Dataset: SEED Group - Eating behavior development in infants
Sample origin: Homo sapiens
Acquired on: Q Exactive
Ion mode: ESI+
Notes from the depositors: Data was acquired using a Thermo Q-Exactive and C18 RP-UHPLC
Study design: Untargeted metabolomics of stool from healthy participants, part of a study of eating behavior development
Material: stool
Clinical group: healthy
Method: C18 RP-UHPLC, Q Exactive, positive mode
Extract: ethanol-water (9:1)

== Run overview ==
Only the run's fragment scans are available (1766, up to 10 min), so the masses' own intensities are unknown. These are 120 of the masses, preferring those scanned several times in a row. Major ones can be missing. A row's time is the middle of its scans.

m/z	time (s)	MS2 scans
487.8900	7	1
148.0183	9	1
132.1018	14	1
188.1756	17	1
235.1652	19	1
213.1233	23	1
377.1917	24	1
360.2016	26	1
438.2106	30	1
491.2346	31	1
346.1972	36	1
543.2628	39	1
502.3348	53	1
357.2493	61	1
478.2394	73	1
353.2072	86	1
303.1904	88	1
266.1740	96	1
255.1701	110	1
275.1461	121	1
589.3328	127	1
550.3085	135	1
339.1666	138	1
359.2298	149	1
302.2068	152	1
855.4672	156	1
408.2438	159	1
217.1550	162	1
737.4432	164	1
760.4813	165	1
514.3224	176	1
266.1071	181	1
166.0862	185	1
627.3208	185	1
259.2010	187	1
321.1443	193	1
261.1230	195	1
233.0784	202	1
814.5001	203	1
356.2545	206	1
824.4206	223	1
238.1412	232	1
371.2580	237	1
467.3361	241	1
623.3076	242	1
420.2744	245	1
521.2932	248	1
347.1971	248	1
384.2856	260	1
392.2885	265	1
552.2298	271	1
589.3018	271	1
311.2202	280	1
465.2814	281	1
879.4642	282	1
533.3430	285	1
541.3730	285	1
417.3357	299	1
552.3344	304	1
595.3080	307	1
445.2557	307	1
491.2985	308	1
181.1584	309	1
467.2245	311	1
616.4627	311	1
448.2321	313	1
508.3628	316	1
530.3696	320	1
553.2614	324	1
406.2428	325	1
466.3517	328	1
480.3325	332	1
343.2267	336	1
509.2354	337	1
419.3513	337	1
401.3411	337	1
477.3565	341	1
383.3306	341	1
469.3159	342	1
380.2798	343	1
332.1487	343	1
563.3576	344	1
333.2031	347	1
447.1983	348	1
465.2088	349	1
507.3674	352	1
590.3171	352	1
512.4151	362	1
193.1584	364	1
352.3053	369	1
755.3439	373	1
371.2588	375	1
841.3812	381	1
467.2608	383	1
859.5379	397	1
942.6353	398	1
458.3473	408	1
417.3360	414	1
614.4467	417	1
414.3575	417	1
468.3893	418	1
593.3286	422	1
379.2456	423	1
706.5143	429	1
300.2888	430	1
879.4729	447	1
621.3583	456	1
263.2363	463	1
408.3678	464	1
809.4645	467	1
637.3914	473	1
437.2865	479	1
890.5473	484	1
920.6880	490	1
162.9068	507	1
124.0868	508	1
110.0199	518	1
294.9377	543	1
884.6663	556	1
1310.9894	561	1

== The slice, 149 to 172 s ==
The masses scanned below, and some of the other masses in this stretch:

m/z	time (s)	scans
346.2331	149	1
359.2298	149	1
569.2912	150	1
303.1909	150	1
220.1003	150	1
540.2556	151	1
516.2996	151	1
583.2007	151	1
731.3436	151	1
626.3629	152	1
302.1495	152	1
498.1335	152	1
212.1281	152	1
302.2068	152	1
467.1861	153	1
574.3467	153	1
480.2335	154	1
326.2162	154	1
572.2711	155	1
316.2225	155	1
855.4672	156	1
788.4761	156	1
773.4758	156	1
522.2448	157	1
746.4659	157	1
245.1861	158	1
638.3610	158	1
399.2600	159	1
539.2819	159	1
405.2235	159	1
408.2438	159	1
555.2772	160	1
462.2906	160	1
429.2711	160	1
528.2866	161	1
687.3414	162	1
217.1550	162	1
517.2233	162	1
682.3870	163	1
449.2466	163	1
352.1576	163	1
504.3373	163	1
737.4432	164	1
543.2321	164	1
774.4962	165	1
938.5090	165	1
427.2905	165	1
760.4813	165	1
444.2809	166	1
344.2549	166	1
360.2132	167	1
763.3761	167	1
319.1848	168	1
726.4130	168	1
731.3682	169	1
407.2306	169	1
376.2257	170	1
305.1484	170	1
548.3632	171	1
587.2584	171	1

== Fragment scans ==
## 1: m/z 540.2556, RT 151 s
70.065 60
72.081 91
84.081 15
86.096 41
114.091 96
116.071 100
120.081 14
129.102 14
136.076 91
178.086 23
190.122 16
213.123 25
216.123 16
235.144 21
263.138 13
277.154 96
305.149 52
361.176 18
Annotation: Ion C25H38N3O10+, likely [M+H]+ of C25H37N3O10; structure open.
Fragment ions: m/z 70.065 C4H8N+; m/z 72.081 C4H10N+; m/z 84.081 C5H10N+; m/z 86.096 C5H12N+; m/z 114.091 C6H12NO+; m/z 116.071 C5H10NO2+; m/z 120.081 C8H10N+; m/z 129.102 C6H13N2O+; m/z 136.076 C8H10NO+; m/z 178.086 C10H12NO2+; m/z 190.122 C12H16NO+; m/z 213.123 C10H17N2O3+; m/z 216.123 C10H18NO4+; m/z 235.144 C13H19N2O2+; m/z 263.138 C14H19N2O3+; m/z 277.154 C15H21N2O3+; m/z 305.149 C16H21N2O4+; m/z 361.176 C19H25N2O5+

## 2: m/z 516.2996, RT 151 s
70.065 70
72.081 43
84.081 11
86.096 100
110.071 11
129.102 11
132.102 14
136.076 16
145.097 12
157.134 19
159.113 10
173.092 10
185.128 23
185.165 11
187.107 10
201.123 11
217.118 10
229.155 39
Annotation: Ion C23H42N5O8+, likely [M+H]+ of C23H41N5O8; structure open. A better scan would help confirm this.
Fragment ions: m/z 70.065 C4H8N+; m/z 72.081 C4H10N+; m/z 84.081 C5H10N+; m/z 86.096 C5H12N+; m/z 110.071 C5H8N3+; m/z 129.102 C6H13N2O+; m/z 132.102 C6H14NO2+; m/z 136.076 C8H10NO+; m/z 145.097 C6H13N2O2+; m/z 157.134 C8H17N2O+; m/z 159.113 C7H15N2O2+; m/z 173.092 C7H13N2O3+; m/z 185.128 C9H17N2O2+; m/z 185.165 C10H21N2O+; m/z 187.107 C8H15N2O3+; m/z 201.123 C9H17N2O3+; m/z 217.118 C9H17N2O4+; m/z 229.155 C11H21N2O3+

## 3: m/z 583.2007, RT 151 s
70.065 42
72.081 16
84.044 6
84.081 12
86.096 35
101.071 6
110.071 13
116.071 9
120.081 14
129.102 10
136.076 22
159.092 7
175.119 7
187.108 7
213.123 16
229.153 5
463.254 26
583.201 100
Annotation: Low-mass fragments fit 159.092 C10H11N2+, 136.076 C8H10NO+, 129.102 C6H13N2O+, 120.081 C8H10N+, 116.071 C5H10NO2+, 110.071 C5H8N3+, 101.071 C4H9N2O+, 86.096 C5H12N+, 84.081 C5H10N+, 84.044 C4H6NO+, 72.081 C4H10N+, 70.065 C4H8N+. Often a marker: 159.092 (tryptophan immonium), 136.076 (tyrosine immonium), 120.081 (phenylalanine immonium); isomers are possible. No confident formula. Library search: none.

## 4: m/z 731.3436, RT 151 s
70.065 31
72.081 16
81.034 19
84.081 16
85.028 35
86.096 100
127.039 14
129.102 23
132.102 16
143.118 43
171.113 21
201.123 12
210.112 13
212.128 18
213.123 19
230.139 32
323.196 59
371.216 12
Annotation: Low-mass fragments fit 143.118 C7H15N2O+, 132.102 C6H14NO2+, 86.096 C5H12N+, 85.028 C4H5O2+, 84.081 C5H10N+, 81.034 C5H5O+, 72.081 C4H10N+, 70.065 C4H8N+. Often a marker: 86.096 (leucine or isoleucine immonium), 84.081 (lysine or pipecolate immonium), 70.065 (proline immonium); isomers are possible. Formula candidates: C30H55N2O18+ 0.37. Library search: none.

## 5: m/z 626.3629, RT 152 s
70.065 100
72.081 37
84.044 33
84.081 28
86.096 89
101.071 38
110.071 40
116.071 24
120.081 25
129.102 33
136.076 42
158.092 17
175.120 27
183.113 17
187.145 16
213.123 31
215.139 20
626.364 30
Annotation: Low-mass fragments fit 136.076 C8H10NO+, 120.081 C8H10N+, 116.071 C5H10NO2+, 110.071 C5H8N3+, 101.071 C4H9N2O+, 86.096 C5H12N+, 84.081 C5H10N+, 84.044 C4H6NO+, 72.081 C4H10N+, 70.065 C4H8N+. Often a marker: 136.076 (tyrosine immonium), 120.081 (phenylalanine immonium), 110.071 (histidine immonium); isomers are possible. No confident formula. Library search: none.

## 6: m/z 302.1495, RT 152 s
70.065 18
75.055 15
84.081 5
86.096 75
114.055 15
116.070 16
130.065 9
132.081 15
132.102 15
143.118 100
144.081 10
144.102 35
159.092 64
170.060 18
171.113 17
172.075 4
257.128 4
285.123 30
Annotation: Likely trp-pro, NC(Cc1c[nH]c2ccccc12)C(=O)N1CCCC1C(=O)O or a close isomer (C16H19N3O3, [M+H]+). Likely class: Carboxylic acids and derivatives.
Fragment ions: m/z 70.065 C4H8N+; m/z 75.055 C2H7N2O+; m/z 84.081 C5H10N+; m/z 86.096 C5H12N+; m/z 114.055 C5H8NO2+; m/z 116.070 C5H10NO2+; m/z 130.065 C9H8N+; m/z 132.081 C9H10N+; m/z 132.102 C6H14NO2+; m/z 143.118 C7H15N2O+; m/z 144.081 C10H10N+; m/z 144.102 C7H14NO2+; m/z 159.092 C10H11N2+; m/z 170.060 C11H8NO+; m/z 171.113 C8H15N2O2+; m/z 172.075 C11H10NO+; m/z 257.128 C15H17N2O2+ loss of CH3NO; m/z 285.123 C16H17N2O3+ loss of NH3

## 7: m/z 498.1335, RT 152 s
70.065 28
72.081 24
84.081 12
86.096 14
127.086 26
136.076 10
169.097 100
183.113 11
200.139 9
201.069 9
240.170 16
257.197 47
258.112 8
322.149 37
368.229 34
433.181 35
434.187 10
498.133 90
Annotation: Low-mass fragments fit 136.076 C8H10NO+, 86.096 C5H12N+, 84.081 C5H10N+, 72.081 C4H10N+, 70.065 C4H8N+. Often a marker: 70.065 (proline immonium); isomers are possible. No confident formula. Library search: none.

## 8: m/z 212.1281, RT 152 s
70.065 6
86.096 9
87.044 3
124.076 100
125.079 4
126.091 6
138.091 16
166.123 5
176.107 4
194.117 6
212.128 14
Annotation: Ion formula C11H18NO3+; adduct and structure open.
Fragment ions: m/z 70.065 C4H8N+; m/z 86.096 C5H12N+; m/z 124.076 C7H10NO+ loss of C4H8O2; m/z 126.091 C7H12NO+ loss of C4H6O2; m/z 138.091 C8H12NO+ loss of C3H6O2; m/z 166.123 C10H16NO+ loss of CH2O2; m/z 176.107 C11H14NO+ loss of 2 H2O; m/z 194.117 C11H16NO2+ loss of H2O; m/z 212.128 precursor

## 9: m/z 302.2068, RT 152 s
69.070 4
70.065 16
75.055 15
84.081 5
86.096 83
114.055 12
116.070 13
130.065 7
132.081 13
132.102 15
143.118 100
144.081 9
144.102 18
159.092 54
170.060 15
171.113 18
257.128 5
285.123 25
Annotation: Ion C14H28N3O4+, likely [M+H]+ of C14H27N3O4; structure open.
Fragment ions: m/z 69.070 C5H9+; m/z 70.065 C4H8N+; m/z 75.055 C2H7N2O+; m/z 84.081 C5H10N+; m/z 86.096 C5H12N+; m/z 114.055 C5H8NO2+; m/z 116.070 C5H10NO2+; m/z 130.065 C9H8N+; m/z 132.081 C9H10N+; m/z 132.102 C6H14NO2+; m/z 143.118 C7H15N2O+; m/z 144.081 C10H10N+; m/z 144.102 C7H14NO2+; m/z 159.092 C10H11N2+; m/z 171.113 C8H15N2O2+

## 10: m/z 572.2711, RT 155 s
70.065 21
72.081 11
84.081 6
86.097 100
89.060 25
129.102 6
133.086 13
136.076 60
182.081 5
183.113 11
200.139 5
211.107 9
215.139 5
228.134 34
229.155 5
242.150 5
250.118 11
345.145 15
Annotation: Ion C28H38N5O8+, likely [M+H]+ of C28H37N5O8; structure open.
Structure candidates for C28H37N5O8 [M+H]+, most likely first: CCC(C)C(N)C(=O)NC(CC(N)=O)C(=O)NC(Cc1ccc(O)cc1)C(=O)NC(Cc1ccc(O)cc1)C(=O)O (in silico) 0.06; CC(C)CC(N)C(=O)NC(CC(N)=O)C(=O)NC(Cc1ccc(O)cc1)C(=O)NC(Cc1ccc(O)cc1)C(=O)O (in silico) 0.05; CCC(C)C(NC(=O)C(N)CC(N)=O)C(=O)NC(Cc1ccc(O)cc1)C(=O)NC(Cc1ccc(O)cc1)C(=O)O (in silico) 0.03; something else 0.86
Fragment ions: m/z 70.065 C4H8N+; m/z 72.081 C4H10N+; m/z 84.081 C5H10N+; m/z 86.097 C5H12N+; m/z 129.102 C6H13N2O+; m/z 136.076 C8H10NO+; m/z 182.081 C9H12NO3+; m/z 183.113 C9H15N2O2+; m/z 200.139 C9H18N3O2+; m/z 211.107 C10H15N2O3+; m/z 215.139 C10H19N2O3+; m/z 228.134 C10H18N3O3+; m/z 229.155 C11H21N2O3+; m/z 242.150 C11H20N3O3+; m/z 250.118 C12H16N3O3+; m/z 345.145 C18H21N2O5+

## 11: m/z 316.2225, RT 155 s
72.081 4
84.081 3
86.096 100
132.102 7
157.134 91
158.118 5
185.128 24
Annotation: Ion C15H30N3O4+, likely [M+H]+ of C15H29N3O4; structure open.
Structure candidates for C15H29N3O4 [M+H]+, most likely first: Ala-Ile-Ile, CCC(C)C(NC(=O)C(NC(=O)C(C)N)C(C)CC)C(=O)O 0.08; Ala-Ile-Leu, CCC(C)C(NC(=O)C(C)N)C(=O)NC(CC(C)C)C(=O)O 0.06; Ala-Leu-Ile, CCC(C)C(NC(=O)C(CC(C)C)NC(=O)C(C)N)C(=O)O 0.05; Ala-Leu-Leu, CC(C)CC(NC(=O)C(CC(C)C)NC(=O)C(C)N)C(=O)O 0.03; something else 0.78
Fragment ions: m/z 72.081 C4H10N+; m/z 86.096 C5H12N+; m/z 132.102 C6H14NO2+; m/z 157.134 C8H17N2O+; m/z 158.118 C8H16NO2+; m/z 185.128 C9H17N2O2+

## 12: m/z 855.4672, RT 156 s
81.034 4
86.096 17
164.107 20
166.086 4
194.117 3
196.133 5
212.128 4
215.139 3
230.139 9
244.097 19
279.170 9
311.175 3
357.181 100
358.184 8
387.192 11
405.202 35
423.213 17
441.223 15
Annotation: Low-mass fragments fit 164.107 C10H14NO+, 86.096 C5H12N+. Often a marker: 86.096 (leucine or isoleucine immonium); isomers are possible. No confident formula. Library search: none.

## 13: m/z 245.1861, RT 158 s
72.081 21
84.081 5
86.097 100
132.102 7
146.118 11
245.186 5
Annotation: Ion C12H25N2O3+, likely [M+H]+ of C12H24N2O3; structure open. Likely class: Carboxylic acids and derivatives.
Fragment ions: m/z 72.081 C4H10N+; m/z 84.081 C5H10N+; m/z 86.097 C5H12N+; m/z 132.102 C6H14NO2+; m/z 146.118 C7H16NO2+ loss of C5H9NO; m/z 245.186 precursor

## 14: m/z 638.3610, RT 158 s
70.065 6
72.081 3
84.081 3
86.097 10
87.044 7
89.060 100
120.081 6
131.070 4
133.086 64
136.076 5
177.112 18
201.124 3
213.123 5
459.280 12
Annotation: Ion C26H56NO16+, likely [M+NH4]+ of C26H52O16; structure open. Likely class: Organooxygen compounds.
Structure candidates for C26H52O16 [M+NH4]+, most likely first: OCCOCCOCCOCCOCCOCCOCCOCCOCCOCCOC1OC(CO)C(O)C(O)C1O (in silico) 0.18; OCCOCCOCCOCCOCCOCCOCCOCCOCCOCCOCC1OC(O)C(O)C(O)C1O 0.04; something else 0.78
Fragment ions: m/z 87.044 C4H7O2+; m/z 89.060 C4H9O2+; m/z 133.086 C6H13O3+; m/z 177.112 C8H17O4+; m/z 459.280 C20H43O11+

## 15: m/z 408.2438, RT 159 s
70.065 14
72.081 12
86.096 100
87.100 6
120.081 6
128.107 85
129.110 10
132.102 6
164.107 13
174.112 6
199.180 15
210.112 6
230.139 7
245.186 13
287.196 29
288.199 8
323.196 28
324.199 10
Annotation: Low-mass fragments fit 164.107 C10H14NO+, 132.102 C6H14NO2+, 128.107 C7H14NO+, 120.081 C8H10N+, 86.096 C5H12N+, 72.081 C4H10N+, 70.065 C4H8N+. Often a marker: 86.096 (leucine or isoleucine immonium); isomers are possible. No confident formula. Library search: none.

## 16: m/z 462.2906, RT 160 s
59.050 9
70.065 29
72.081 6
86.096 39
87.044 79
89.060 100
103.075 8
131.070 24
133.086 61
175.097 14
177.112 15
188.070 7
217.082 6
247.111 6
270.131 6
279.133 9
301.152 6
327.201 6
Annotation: Ion formula C19H44NO11+; adduct and structure open.
Fragment ions: m/z 59.050 C3H7O+; m/z 87.044 C4H7O2+; m/z 89.060 C4H9O2+; m/z 103.075 C5H11O2+; m/z 131.070 C6H11O3+; m/z 133.086 C6H13O3+; m/z 175.097 C8H15O4+; m/z 177.112 C8H17O4+; m/z 327.201 C14H31O8+

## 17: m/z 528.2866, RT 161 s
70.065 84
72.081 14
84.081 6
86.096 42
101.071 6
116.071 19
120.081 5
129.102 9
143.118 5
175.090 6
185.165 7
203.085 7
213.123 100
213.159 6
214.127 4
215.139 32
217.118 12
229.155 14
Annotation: Low-mass fragments fit 129.102 C6H13N2O+, 116.071 C5H10NO2+, 101.071 C4H9N2O+, 86.096 C5H12N+, 84.081 C5H10N+, 72.081 C4H10N+, 70.065 C4H8N+. Often a marker: 86.096 (leucine or isoleucine immonium), 70.065 (proline immonium); isomers are possible. No confident formula. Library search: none.

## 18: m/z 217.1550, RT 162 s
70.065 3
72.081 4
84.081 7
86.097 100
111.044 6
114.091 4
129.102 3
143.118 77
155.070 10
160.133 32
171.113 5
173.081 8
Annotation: Ion C10H21N2O3+, likely [M+H]+ of C10H20N2O3; structure open. Likely class: Carboxylic acids and derivatives.
Fragment ions: m/z 72.081 C4H10N+; m/z 84.081 C5H10N+; m/z 86.097 C5H12N+; m/z 111.044 C6H7O2+; m/z 143.118 C7H15N2O+ loss of C3H6O2; m/z 160.133 C8H18NO2+ loss of C2H3NO; m/z 171.113 C8H15N2O2+ loss of C2H6O

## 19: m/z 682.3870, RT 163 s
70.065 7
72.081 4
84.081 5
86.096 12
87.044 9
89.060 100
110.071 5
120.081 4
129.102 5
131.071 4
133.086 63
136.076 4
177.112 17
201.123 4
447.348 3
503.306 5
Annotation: Ion C28H60NO17+, likely [M+NH4]+ of C28H56O17; structure open. Likely class: Organooxygen compounds.
Structure candidates for C28H56O17 [M+NH4]+, most likely first: OCCOCCOCCOCCOCCOCCOCCOCCOCCOCCOCCOC1OC(CO)C(O)C(O)C1O (in silico) 0.16; something else 0.84
Fragment ions: m/z 87.044 C4H7O2+; m/z 89.060 C4H9O2+; m/z 133.086 C6H13O3+; m/z 177.112 C8H17O4+; m/z 503.306 C22H47O12+

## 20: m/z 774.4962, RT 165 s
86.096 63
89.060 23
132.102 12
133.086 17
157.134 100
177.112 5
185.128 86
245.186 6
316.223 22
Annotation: Low-mass fragments fit 157.134 C8H17N2O+, 133.086 C6H13O3+, 132.102 C6H14NO2+, 89.060 C4H9O2+, 86.096 C5H12N+. Often a marker: 133.086 (polyethylene glycol unit), 89.060 (polyethylene glycol unit), 86.096 (leucine or isoleucine immonium); isomers are possible. No confident formula. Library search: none.

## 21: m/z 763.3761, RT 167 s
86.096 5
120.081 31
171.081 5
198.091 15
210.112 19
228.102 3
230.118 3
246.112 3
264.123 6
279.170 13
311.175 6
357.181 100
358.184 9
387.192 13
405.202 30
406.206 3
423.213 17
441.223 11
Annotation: Low-mass fragments fit 120.081 C8H10N+, 86.096 C5H12N+. Often a marker: 120.081 (phenylalanine immonium); isomers are possible. No confident formula. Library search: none.

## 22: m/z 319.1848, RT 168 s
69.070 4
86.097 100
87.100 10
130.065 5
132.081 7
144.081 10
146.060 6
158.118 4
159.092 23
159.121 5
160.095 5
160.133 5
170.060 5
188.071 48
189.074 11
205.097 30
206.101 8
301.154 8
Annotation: Low-mass fragments fit 159.092 C10H11N2+, 144.081 C10H10N+, 132.081 C9H10N+, 86.097 C5H12N+. Often a marker: 159.092 (tryptophan immonium), 86.097 (leucine or isoleucine immonium); isomers are possible. No confident formula. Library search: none.

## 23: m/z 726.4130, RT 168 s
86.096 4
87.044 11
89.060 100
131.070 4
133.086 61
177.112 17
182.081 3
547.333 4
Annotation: Ion C30H64NO18+, likely [M+NH4]+ of C30H60O18; structure open. Likely class: Organooxygen compounds.
Structure candidates for C30H60O18 [M+NH4]+, most likely first: OCCOCCOCCOCCOCCOCCOCCOCCOCCOCCOCCOCCOC1OC(CO)C(O)C(O)C1O (in silico) 0.18; something else 0.82
Fragment ions: m/z 87.044 C4H7O2+; m/z 89.060 C4H9O2+; m/z 131.070 C6H11O3+; m/z 133.086 C6H13O3+; m/z 177.112 C8H17O4+; m/z 547.333 C24H51O13+

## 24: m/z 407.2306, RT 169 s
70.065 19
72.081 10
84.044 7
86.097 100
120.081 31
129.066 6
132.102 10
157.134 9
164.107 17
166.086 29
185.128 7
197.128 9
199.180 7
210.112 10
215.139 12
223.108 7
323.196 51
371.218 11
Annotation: Low-mass fragments fit 164.107 C10H14NO+, 157.134 C8H17N2O+, 132.102 C6H14NO2+, 129.066 C5H9N2O2+, 120.081 C8H10N+, 86.097 C5H12N+, 84.044 C4H6NO+, 72.081 C4H10N+, 70.065 C4H8N+. Often a marker: 120.081 (phenylalanine immonium), 86.097 (leucine or isoleucine immonium), 70.065 (proline immonium); isomers are possible. No confident formula. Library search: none.

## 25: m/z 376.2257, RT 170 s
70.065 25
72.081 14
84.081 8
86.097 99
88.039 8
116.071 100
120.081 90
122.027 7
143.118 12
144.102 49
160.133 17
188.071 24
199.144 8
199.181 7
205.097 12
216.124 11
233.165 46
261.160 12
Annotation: Low-mass fragments fit 160.133 C8H18NO2+, 144.102 C7H14NO2+, 143.118 C7H15N2O+, 120.081 C8H10N+, 116.071 C5H10NO2+, 88.039 C3H6NO2+, 86.097 C5H12N+, 84.081 C5H10N+, 72.081 C4H10N+, 70.065 C4H8N+. Often a marker: 120.081 (phenylalanine immonium), 86.097 (leucine or isoleucine immonium), 70.065 (proline immonium); isomers are possible. Formula candidates: C17H34N3O4S+ 0.38. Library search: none.

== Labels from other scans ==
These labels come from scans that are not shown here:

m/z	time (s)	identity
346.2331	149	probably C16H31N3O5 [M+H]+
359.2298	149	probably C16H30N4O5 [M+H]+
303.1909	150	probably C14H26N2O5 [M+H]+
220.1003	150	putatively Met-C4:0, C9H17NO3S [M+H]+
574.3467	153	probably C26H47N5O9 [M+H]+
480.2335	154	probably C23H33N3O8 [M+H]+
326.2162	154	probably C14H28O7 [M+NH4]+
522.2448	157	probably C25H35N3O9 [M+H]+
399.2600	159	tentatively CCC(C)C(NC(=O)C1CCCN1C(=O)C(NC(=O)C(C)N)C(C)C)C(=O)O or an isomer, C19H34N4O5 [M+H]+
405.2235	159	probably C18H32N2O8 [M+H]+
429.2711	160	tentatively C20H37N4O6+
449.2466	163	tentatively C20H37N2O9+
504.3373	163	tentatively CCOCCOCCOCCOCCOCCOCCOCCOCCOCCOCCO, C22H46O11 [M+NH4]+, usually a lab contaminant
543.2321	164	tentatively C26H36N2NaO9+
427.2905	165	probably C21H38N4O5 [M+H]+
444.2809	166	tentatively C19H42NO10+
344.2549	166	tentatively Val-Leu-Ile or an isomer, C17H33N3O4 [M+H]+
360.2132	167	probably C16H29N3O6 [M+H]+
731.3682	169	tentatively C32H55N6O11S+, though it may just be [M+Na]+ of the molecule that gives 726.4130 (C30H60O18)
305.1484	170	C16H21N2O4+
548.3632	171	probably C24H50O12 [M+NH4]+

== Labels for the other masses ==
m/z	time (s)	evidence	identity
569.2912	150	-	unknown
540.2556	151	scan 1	probably C25H37N3O10 [M+H]+
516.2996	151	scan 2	probably C23H41N5O8 [M+H]+
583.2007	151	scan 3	unknown
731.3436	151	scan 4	unknown
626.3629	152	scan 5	unknown
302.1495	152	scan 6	likely trp-pro or an isomer, C16H19N3O3 [M+H]+
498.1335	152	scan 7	unknown
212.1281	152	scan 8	C11H18NO3+
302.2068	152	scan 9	probably C14H27N3O4 [M+H]+
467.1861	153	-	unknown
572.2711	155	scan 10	probably C28H37N5O8 [M+H]+
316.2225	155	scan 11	probably C15H29N3O4 [M+H]+
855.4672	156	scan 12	unknown
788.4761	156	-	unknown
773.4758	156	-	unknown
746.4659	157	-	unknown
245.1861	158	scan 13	probably C12H24N2O3 [M+H]+
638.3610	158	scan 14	probably C26H52O16 [M+NH4]+, in a PEG-type series, so probably a contaminant
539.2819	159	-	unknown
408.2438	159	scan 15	unknown
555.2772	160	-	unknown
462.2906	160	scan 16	C19H44NO11+
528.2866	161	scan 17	unknown
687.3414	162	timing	probably [M+Na]+ of the molecule that gives 682.3870 (C28H56O17), in a PEG-type series, so probably a contaminant
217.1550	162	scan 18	probably C10H20N2O3 [M+H]+
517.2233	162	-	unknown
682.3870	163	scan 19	probably C28H56O17 [M+NH4]+, in a PEG-type series, so probably a contaminant
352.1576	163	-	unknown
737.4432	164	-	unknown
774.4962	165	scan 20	unknown
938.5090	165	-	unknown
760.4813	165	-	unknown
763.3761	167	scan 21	unknown
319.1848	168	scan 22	unknown
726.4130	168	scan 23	probably C30H60O18 [M+NH4]+, in a PEG-type series, so probably a contaminant
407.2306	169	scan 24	unknown
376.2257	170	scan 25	unknown
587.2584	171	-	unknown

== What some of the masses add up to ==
- At 163 s, 2 masses probably come from one molecule, C28H56O17, in a PEG-type series, so probably a contaminant: 682.3870 [M+NH4]+ and 687.3414 [M+Na]+.